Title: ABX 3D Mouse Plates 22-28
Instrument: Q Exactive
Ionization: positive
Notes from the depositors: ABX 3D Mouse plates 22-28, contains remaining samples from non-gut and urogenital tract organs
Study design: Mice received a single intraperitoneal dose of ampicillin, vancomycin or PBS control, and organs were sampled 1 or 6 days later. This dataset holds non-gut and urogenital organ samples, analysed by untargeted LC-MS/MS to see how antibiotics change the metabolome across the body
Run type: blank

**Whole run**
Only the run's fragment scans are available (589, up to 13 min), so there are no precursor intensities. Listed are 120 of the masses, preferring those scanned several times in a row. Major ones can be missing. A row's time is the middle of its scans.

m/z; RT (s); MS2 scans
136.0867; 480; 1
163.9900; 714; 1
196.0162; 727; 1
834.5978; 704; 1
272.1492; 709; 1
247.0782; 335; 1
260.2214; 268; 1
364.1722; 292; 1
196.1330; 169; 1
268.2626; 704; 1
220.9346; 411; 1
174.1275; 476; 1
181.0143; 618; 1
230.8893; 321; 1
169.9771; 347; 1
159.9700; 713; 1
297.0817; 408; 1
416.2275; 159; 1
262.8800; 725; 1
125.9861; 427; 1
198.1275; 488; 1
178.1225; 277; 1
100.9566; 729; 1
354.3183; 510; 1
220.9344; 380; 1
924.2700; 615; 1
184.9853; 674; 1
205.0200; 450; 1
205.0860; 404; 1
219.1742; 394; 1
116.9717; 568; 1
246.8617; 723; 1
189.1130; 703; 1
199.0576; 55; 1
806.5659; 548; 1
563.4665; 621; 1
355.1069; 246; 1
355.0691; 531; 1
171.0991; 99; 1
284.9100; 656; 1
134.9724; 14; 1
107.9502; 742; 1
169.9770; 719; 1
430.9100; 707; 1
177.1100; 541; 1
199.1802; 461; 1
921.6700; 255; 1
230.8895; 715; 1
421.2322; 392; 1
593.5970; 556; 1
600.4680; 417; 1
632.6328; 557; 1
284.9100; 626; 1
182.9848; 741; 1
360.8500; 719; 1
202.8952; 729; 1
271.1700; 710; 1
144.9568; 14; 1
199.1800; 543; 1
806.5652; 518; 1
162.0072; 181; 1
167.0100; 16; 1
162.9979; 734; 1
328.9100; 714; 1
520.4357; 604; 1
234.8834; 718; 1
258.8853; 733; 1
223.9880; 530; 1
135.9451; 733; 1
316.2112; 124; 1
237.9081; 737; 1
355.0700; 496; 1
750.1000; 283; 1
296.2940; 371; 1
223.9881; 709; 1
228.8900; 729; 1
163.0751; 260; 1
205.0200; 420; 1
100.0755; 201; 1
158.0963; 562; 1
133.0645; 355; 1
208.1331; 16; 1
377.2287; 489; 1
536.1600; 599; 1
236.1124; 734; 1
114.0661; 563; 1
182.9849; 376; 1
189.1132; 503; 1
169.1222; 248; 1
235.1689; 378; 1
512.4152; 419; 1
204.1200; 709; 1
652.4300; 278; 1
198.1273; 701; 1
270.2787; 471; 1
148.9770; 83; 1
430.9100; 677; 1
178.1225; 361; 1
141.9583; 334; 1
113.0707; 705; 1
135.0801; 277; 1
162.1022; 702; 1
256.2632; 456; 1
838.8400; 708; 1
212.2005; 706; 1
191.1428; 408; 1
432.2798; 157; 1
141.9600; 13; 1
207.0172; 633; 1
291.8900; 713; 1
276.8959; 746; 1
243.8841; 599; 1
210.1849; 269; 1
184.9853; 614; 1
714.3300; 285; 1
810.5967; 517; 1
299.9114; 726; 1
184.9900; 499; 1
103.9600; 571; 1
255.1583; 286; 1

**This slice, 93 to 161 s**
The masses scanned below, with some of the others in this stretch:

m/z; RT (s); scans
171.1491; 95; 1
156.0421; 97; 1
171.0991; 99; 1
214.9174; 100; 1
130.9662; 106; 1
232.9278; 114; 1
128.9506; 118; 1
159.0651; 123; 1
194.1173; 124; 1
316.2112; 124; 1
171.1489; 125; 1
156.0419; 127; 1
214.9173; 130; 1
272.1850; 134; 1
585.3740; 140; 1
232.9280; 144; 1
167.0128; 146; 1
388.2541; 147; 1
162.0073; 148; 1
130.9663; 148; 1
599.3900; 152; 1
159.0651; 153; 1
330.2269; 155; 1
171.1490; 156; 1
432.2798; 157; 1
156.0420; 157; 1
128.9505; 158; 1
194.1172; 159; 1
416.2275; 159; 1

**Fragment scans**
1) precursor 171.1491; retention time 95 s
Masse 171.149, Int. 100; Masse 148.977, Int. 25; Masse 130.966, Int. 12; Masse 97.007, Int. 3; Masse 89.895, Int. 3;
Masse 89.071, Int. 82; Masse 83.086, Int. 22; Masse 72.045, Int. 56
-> C9H19N2O+; most likely C9H18N2O as [M+H]+. No structure assigned. Confidence 0.89.
Assigned peaks: m/z 72.045 C3H6NO+ loss of C6H13N; m/z 83.086 C6H11+ loss of C3H8N2O; m/z 89.071 C3H9N2O+ loss of C6H10; m/z 171.149 C9H19N2O+ precursor
Possible structures for C9H18N2O [M+H]+ (probability): 3-Cyclohexyl-1,1-dimethylurea, CN(C)C(=O)NC1CCCCC1: 0.14; other: 0.86

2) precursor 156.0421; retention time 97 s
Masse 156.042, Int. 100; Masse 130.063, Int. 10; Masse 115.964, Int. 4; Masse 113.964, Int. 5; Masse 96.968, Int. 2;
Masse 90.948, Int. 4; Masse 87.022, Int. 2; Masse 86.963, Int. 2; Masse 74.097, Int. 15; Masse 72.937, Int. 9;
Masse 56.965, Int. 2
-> Likely inorganic or metal-containing ion. This scan alone may not settle the call. Confidence 0.76.

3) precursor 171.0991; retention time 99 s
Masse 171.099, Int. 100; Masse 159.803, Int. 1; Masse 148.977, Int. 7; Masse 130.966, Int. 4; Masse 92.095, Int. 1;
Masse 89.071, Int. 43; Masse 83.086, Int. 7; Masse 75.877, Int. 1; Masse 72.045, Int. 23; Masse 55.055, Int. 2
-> No confident formula. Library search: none.

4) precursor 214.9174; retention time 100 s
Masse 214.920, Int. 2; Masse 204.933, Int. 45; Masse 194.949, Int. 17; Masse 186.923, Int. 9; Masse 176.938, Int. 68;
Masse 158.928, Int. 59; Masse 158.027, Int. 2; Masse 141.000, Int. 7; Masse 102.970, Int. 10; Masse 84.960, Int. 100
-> Likely inorganic or metal-containing ion. Confidence 0.80.

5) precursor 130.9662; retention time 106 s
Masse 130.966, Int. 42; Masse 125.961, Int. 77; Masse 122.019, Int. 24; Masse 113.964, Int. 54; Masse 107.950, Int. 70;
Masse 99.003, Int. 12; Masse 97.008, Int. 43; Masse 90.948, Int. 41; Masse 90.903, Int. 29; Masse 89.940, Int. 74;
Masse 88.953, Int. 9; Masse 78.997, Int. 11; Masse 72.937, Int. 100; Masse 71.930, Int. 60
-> Probably not a sample metabolite as such: iron adduct ion, FeC2H5NO2+. Confidence 0.97.

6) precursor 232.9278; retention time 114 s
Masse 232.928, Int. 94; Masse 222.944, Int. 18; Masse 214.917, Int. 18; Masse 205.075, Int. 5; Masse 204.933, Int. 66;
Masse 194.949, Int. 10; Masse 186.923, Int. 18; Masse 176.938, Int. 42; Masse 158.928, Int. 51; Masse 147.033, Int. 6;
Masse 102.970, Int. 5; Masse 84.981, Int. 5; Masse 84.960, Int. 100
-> Likely inorganic or metal-containing ion. Confidence 0.80.

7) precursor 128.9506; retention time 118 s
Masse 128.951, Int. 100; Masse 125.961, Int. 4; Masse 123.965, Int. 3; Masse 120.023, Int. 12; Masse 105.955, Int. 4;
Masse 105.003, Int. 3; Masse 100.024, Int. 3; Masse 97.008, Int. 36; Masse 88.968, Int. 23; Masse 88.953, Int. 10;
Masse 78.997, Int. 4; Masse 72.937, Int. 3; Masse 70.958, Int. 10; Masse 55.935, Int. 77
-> Likely inorganic or metal-containing ion. Confidence 0.80.

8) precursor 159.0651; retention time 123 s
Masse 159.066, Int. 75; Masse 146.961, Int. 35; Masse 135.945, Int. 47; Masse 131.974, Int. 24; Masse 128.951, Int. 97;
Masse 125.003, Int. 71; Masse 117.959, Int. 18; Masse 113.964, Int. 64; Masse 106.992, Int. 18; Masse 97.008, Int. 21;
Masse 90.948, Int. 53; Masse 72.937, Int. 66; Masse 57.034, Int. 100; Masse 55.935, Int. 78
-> Ion formula probably C7H11O4+. This scan alone may not settle the call. Much of the strong signal is not assigned to this ion.

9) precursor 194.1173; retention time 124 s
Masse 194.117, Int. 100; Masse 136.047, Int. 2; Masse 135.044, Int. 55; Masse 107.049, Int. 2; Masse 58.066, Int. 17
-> Tentatively (4-carboxyphenyl)methyl-trimethylazanium, C[N+](C)(C)Cc1ccc(C(=O)O)cc1 (C11H16NO2, [M]+). Confidence 0.58.
Assigned peaks: m/z 58.066 C3H8N+ loss of C8H8O2; m/z 135.044 C8H7O2+ loss of C3H9N; m/z 194.117 C11H16NO2+ precursor
Possible structures for C11H16NO2 [M]+ (probability): (4-carboxyphenyl)methyl-trimethylazanium, C[N+](C)(C)Cc1ccc(C(=O)O)cc1: 0.58; (3-carboxyphenyl)methyl-trimethylazanium, C[N+](C)(C)Cc1cccc(C(=O)O)c1: 0.06; other: 0.36

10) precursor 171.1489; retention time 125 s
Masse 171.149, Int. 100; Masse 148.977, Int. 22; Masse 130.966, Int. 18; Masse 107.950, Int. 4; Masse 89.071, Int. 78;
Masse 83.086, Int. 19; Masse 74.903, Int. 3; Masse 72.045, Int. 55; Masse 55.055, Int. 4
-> Tentatively 3-Cyclohexyl-1,1-dimethylurea, CN(C)C(=O)NC1CCCCC1 (C9H18N2O, [M+H]+). Confidence 0.58.
Assigned peaks: m/z 55.055 C4H7+ loss of C5H12N2O; m/z 72.045 C3H6NO+ loss of C6H13N; m/z 83.086 C6H11+ loss of C3H8N2O; m/z 89.071 C3H9N2O+ loss of C6H10; m/z 171.149 C9H19N2O+ precursor
Possible structures for C9H18N2O [M+H]+ (probability): 3-Cyclohexyl-1,1-dimethylurea, CN(C)C(=O)NC1CCCCC1: 0.58; other: 0.42

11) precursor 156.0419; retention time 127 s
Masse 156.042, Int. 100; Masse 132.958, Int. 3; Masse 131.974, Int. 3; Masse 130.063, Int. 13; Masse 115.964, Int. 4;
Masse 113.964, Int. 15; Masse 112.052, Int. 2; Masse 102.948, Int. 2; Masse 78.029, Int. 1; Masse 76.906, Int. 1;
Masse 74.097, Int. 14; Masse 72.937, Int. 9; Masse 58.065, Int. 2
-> Likely inorganic or metal-containing ion. This scan alone may not settle the call. Confidence 0.78.

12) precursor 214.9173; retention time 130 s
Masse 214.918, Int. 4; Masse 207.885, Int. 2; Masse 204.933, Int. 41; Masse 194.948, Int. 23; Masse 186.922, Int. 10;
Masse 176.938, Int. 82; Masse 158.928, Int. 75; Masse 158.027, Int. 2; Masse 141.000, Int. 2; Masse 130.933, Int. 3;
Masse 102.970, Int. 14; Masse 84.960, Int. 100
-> Likely inorganic or metal-containing ion. Confidence 0.80.

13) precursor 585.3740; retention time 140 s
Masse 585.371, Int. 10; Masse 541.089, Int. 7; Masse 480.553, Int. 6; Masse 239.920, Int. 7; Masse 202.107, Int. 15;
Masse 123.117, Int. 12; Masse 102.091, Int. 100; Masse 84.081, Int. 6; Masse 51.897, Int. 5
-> Ion formula probably C30H53N2O9+. Confidence 0.69.
Assigned peaks: m/z 84.081 C5H10N+; m/z 102.091 C5H12NO+; m/z 123.117 C9H15+; m/z 202.107 C9H16NO4+; m/z 585.371 C30H53N2O9+ precursor
Possible structures for C30H52N2O9 [M+H]+ (probability): CC1(C)CC(OC(=O)CCC(=O)OC2CC(C)(C)N(CCOC(=O)CCC(=O)O)C(C)(C)C2)CC(C)(C)N1CCO (in silico): 0.10; other: 0.90

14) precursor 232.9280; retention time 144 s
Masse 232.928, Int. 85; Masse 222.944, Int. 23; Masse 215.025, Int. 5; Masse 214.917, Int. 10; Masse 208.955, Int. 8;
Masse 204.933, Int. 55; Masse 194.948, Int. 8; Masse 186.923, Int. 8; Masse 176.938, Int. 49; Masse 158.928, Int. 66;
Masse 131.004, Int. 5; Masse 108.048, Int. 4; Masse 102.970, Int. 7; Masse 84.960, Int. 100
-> Likely inorganic or metal-containing ion. Confidence 0.80.

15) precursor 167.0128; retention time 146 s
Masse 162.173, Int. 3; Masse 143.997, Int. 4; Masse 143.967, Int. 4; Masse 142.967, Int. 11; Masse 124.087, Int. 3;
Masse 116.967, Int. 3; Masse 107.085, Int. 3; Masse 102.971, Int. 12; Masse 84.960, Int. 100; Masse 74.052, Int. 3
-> Probably not a sample metabolite as such: calcium adduct ion, CaC5H7N2O2+. Confidence 0.86.

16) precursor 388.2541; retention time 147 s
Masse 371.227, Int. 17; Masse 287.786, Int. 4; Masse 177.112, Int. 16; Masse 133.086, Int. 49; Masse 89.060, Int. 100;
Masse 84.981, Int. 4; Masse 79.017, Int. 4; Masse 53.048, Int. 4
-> [M+NH4]+ of C16H34O9, probably Octaethylene glycol, OCCOCCOCCOCCOCCOCCOCCOCCO. Confidence 0.89. Class: Organooxygen compounds.
Assigned peaks: m/z 89.060 C4H9O2+ from *CCOCCO; m/z 133.086 C6H13O3+ from *CCOCCOCCO; m/z 177.112 C8H17O4+ from *CCOCCOCCOCCO; m/z 371.227 C16H35O9+ loss of NH3
Possible structures for C16H34O9 [M+NH4]+ (probability): Octaethylene glycol, OCCOCCOCCOCCOCCOCCOCCOCCO: 0.89; other: 0.11

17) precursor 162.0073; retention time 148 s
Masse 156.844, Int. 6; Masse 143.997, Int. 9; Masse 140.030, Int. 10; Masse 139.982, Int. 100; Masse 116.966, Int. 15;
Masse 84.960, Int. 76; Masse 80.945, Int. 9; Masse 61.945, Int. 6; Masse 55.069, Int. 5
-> Likely inorganic or metal-containing ion. Confidence 0.80.

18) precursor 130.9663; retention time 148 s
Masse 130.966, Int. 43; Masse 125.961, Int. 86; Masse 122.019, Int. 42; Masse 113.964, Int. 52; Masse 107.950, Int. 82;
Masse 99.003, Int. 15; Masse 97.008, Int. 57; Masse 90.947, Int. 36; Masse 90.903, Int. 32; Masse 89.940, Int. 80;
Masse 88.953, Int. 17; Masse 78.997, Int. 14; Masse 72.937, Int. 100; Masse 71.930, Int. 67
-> Probably not a sample metabolite as such: iron adduct ion, FeC2H5NO2+. Confidence 0.97.

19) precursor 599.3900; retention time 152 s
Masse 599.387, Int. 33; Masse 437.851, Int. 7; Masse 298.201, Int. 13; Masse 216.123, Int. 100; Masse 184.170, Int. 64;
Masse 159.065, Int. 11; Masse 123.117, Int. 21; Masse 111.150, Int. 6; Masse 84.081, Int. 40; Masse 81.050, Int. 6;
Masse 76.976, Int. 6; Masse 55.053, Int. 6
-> Ion formula probably C27H51N8O7+. This scan alone may not settle the call. Confidence 0.63.
Assigned peaks: m/z 55.053 C4H7+; m/z 84.081 C5H10N+; m/z 123.117 C9H15+; m/z 159.065 C7H11O4+; m/z 184.170 C11H22NO+; m/z 599.387 C27H51N8O7+ precursor

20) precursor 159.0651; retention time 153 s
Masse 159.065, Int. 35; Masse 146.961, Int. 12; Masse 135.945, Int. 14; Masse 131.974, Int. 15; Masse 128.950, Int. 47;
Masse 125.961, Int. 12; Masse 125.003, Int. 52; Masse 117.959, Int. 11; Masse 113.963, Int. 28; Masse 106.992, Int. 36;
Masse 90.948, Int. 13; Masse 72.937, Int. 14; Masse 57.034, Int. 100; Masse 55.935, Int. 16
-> Ion formula probably C7H11O4+. This scan alone may not settle the call.

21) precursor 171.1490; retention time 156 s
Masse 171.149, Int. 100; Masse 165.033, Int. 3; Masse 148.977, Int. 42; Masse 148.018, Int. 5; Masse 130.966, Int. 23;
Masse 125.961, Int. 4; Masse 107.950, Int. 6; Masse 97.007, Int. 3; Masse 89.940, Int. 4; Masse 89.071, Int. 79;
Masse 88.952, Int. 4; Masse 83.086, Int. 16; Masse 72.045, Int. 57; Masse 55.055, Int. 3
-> Tentatively 3-Cyclohexyl-1,1-dimethylurea, CN(C)C(=O)NC1CCCCC1 (C9H18N2O, [M+H]+). Confidence 0.59.
Assigned peaks: m/z 72.045 C3H6NO+ loss of C6H13N; m/z 83.086 C6H11+ loss of C3H8N2O; m/z 89.071 C3H9N2O+ loss of C6H10; m/z 171.149 C9H19N2O+ precursor
Possible structures for C9H18N2O [M+H]+ (probability): 3-Cyclohexyl-1,1-dimethylurea, CN(C)C(=O)NC1CCCCC1: 0.59; other: 0.41

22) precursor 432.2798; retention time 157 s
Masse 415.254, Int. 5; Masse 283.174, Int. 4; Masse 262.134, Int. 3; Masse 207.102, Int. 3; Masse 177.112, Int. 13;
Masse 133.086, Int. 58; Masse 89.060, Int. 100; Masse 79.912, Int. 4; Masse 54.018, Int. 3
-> [M+NH4]+ of C18H38O10, probably Nonaethylene glycol, OCCOCCOCCOCCOCCOCCOCCOCCOCCO. Confidence 0.87. Class: Organooxygen compounds.
Assigned peaks: m/z 89.060 C4H9O2+ from *CCOCCO; m/z 133.086 C6H13O3+ from *CCOCCOCCO; m/z 177.112 C8H17O4+ from *CCOCCOCCOCCO; m/z 415.254 C18H39O10+ loss of NH3
Possible structures for C18H38O10 [M+NH4]+ (probability): Nonaethylene glycol, OCCOCCOCCOCCOCCOCCOCCOCCOCCO: 0.87; other: 0.13

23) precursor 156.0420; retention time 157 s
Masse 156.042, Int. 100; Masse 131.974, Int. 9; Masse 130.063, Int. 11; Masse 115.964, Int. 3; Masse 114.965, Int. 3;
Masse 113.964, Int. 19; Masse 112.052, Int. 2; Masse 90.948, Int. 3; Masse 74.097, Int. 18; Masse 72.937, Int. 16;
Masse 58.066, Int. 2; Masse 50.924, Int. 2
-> Likely inorganic or metal-containing ion. This scan alone may not settle the call. Confidence 0.78.

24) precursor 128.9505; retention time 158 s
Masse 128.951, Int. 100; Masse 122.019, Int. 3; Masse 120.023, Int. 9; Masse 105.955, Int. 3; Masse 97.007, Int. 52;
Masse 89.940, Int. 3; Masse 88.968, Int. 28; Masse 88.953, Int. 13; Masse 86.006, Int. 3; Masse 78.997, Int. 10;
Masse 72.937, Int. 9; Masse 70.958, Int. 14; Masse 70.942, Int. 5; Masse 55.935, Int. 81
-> Likely inorganic or metal-containing ion. Confidence 0.80.

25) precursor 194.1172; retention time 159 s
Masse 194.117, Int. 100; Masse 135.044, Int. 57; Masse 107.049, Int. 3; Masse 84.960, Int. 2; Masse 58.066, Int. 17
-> Tentatively (4-carboxyphenyl)methyl-trimethylazanium, C[N+](C)(C)Cc1ccc(C(=O)O)cc1 (C11H16NO2, [M]+). Confidence 0.58.
Assigned peaks: m/z 58.066 C3H8N+ loss of C8H8O2; m/z 107.049 C7H7O+ loss of C4H9NO; m/z 135.044 C8H7O2+ loss of C3H9N; m/z 194.117 C11H16NO2+ precursor
Possible structures for C11H16NO2 [M]+ (probability): (4-carboxyphenyl)methyl-trimethylazanium, C[N+](C)(C)Cc1ccc(C(=O)O)cc1: 0.58; (3-carboxyphenyl)methyl-trimethylazanium, C[N+](C)(C)Cc1cccc(C(=O)O)c1: 0.06; other: 0.36

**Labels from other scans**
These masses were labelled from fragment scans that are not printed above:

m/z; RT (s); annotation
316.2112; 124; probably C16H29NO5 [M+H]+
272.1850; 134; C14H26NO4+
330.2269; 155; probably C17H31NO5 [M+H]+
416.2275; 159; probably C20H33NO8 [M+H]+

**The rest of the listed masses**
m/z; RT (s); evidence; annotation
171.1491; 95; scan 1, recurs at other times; probably C9H18N2O [M+H]+ (perhaps background, or a peak's tail)
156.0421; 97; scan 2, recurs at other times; probably an inorganic or metal-containing ion (perhaps background, or a peak's tail)
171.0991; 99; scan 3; no label
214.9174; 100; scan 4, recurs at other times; probably an inorganic or metal-containing ion (perhaps background, or a peak's tail)
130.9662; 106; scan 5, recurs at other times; probably an iron adduct ion (perhaps background, or a peak's tail)
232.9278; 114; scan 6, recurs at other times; probably an inorganic or metal-containing ion (perhaps background, or a peak's tail)
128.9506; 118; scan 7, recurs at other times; probably an inorganic or metal-containing ion (perhaps background, or a peak's tail)
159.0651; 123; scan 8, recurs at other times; tentatively C7H11O4+ (the spectrum may be mixed) (perhaps background, or a peak's tail)
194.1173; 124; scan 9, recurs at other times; tentatively (4-carboxyphenyl)methyl-trimethylazanium, C11H16NO2 [M]+, usually a lab contaminant (perhaps background, or a peak's tail)
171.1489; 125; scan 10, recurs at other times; tentatively 3-Cyclohexyl-1,1-dimethylurea, C9H18N2O [M+H]+ (perhaps background, or a peak's tail)
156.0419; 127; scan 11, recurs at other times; probably an inorganic or metal-containing ion (perhaps background, or a peak's tail)
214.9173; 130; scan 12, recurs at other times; probably an inorganic or metal-containing ion (perhaps background, or a peak's tail)
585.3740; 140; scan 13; tentatively C30H53N2O9+
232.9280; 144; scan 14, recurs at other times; probably an inorganic or metal-containing ion (perhaps background, or a peak's tail)
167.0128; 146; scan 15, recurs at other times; probably a calcium adduct ion (perhaps background, or a peak's tail)
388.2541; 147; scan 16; likely Octaethylene glycol, C16H34O9 [M+NH4]+, usually a lab contaminant
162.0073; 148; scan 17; probably an inorganic or metal-containing ion
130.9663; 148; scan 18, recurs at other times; probably an iron adduct ion (perhaps background, or a peak's tail)
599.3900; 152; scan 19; tentatively C27H51N8O7+
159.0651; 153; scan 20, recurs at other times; tentatively C7H11O4+ (perhaps background, or a peak's tail)
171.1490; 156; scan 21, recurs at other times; tentatively 3-Cyclohexyl-1,1-dimethylurea, C9H18N2O [M+H]+ (perhaps background, or a peak's tail)
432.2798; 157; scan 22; likely Nonaethylene glycol, C18H38O10 [M+NH4]+, usually a lab contaminant
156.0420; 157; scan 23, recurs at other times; probably an inorganic or metal-containing ion (perhaps background, or a peak's tail)
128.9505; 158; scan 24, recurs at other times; probably an inorganic or metal-containing ion (perhaps background, or a peak's tail)
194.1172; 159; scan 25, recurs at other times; tentatively (4-carboxyphenyl)methyl-trimethylazanium, C11H16NO2 [M]+, usually a lab contaminant (perhaps background, or a peak's tail)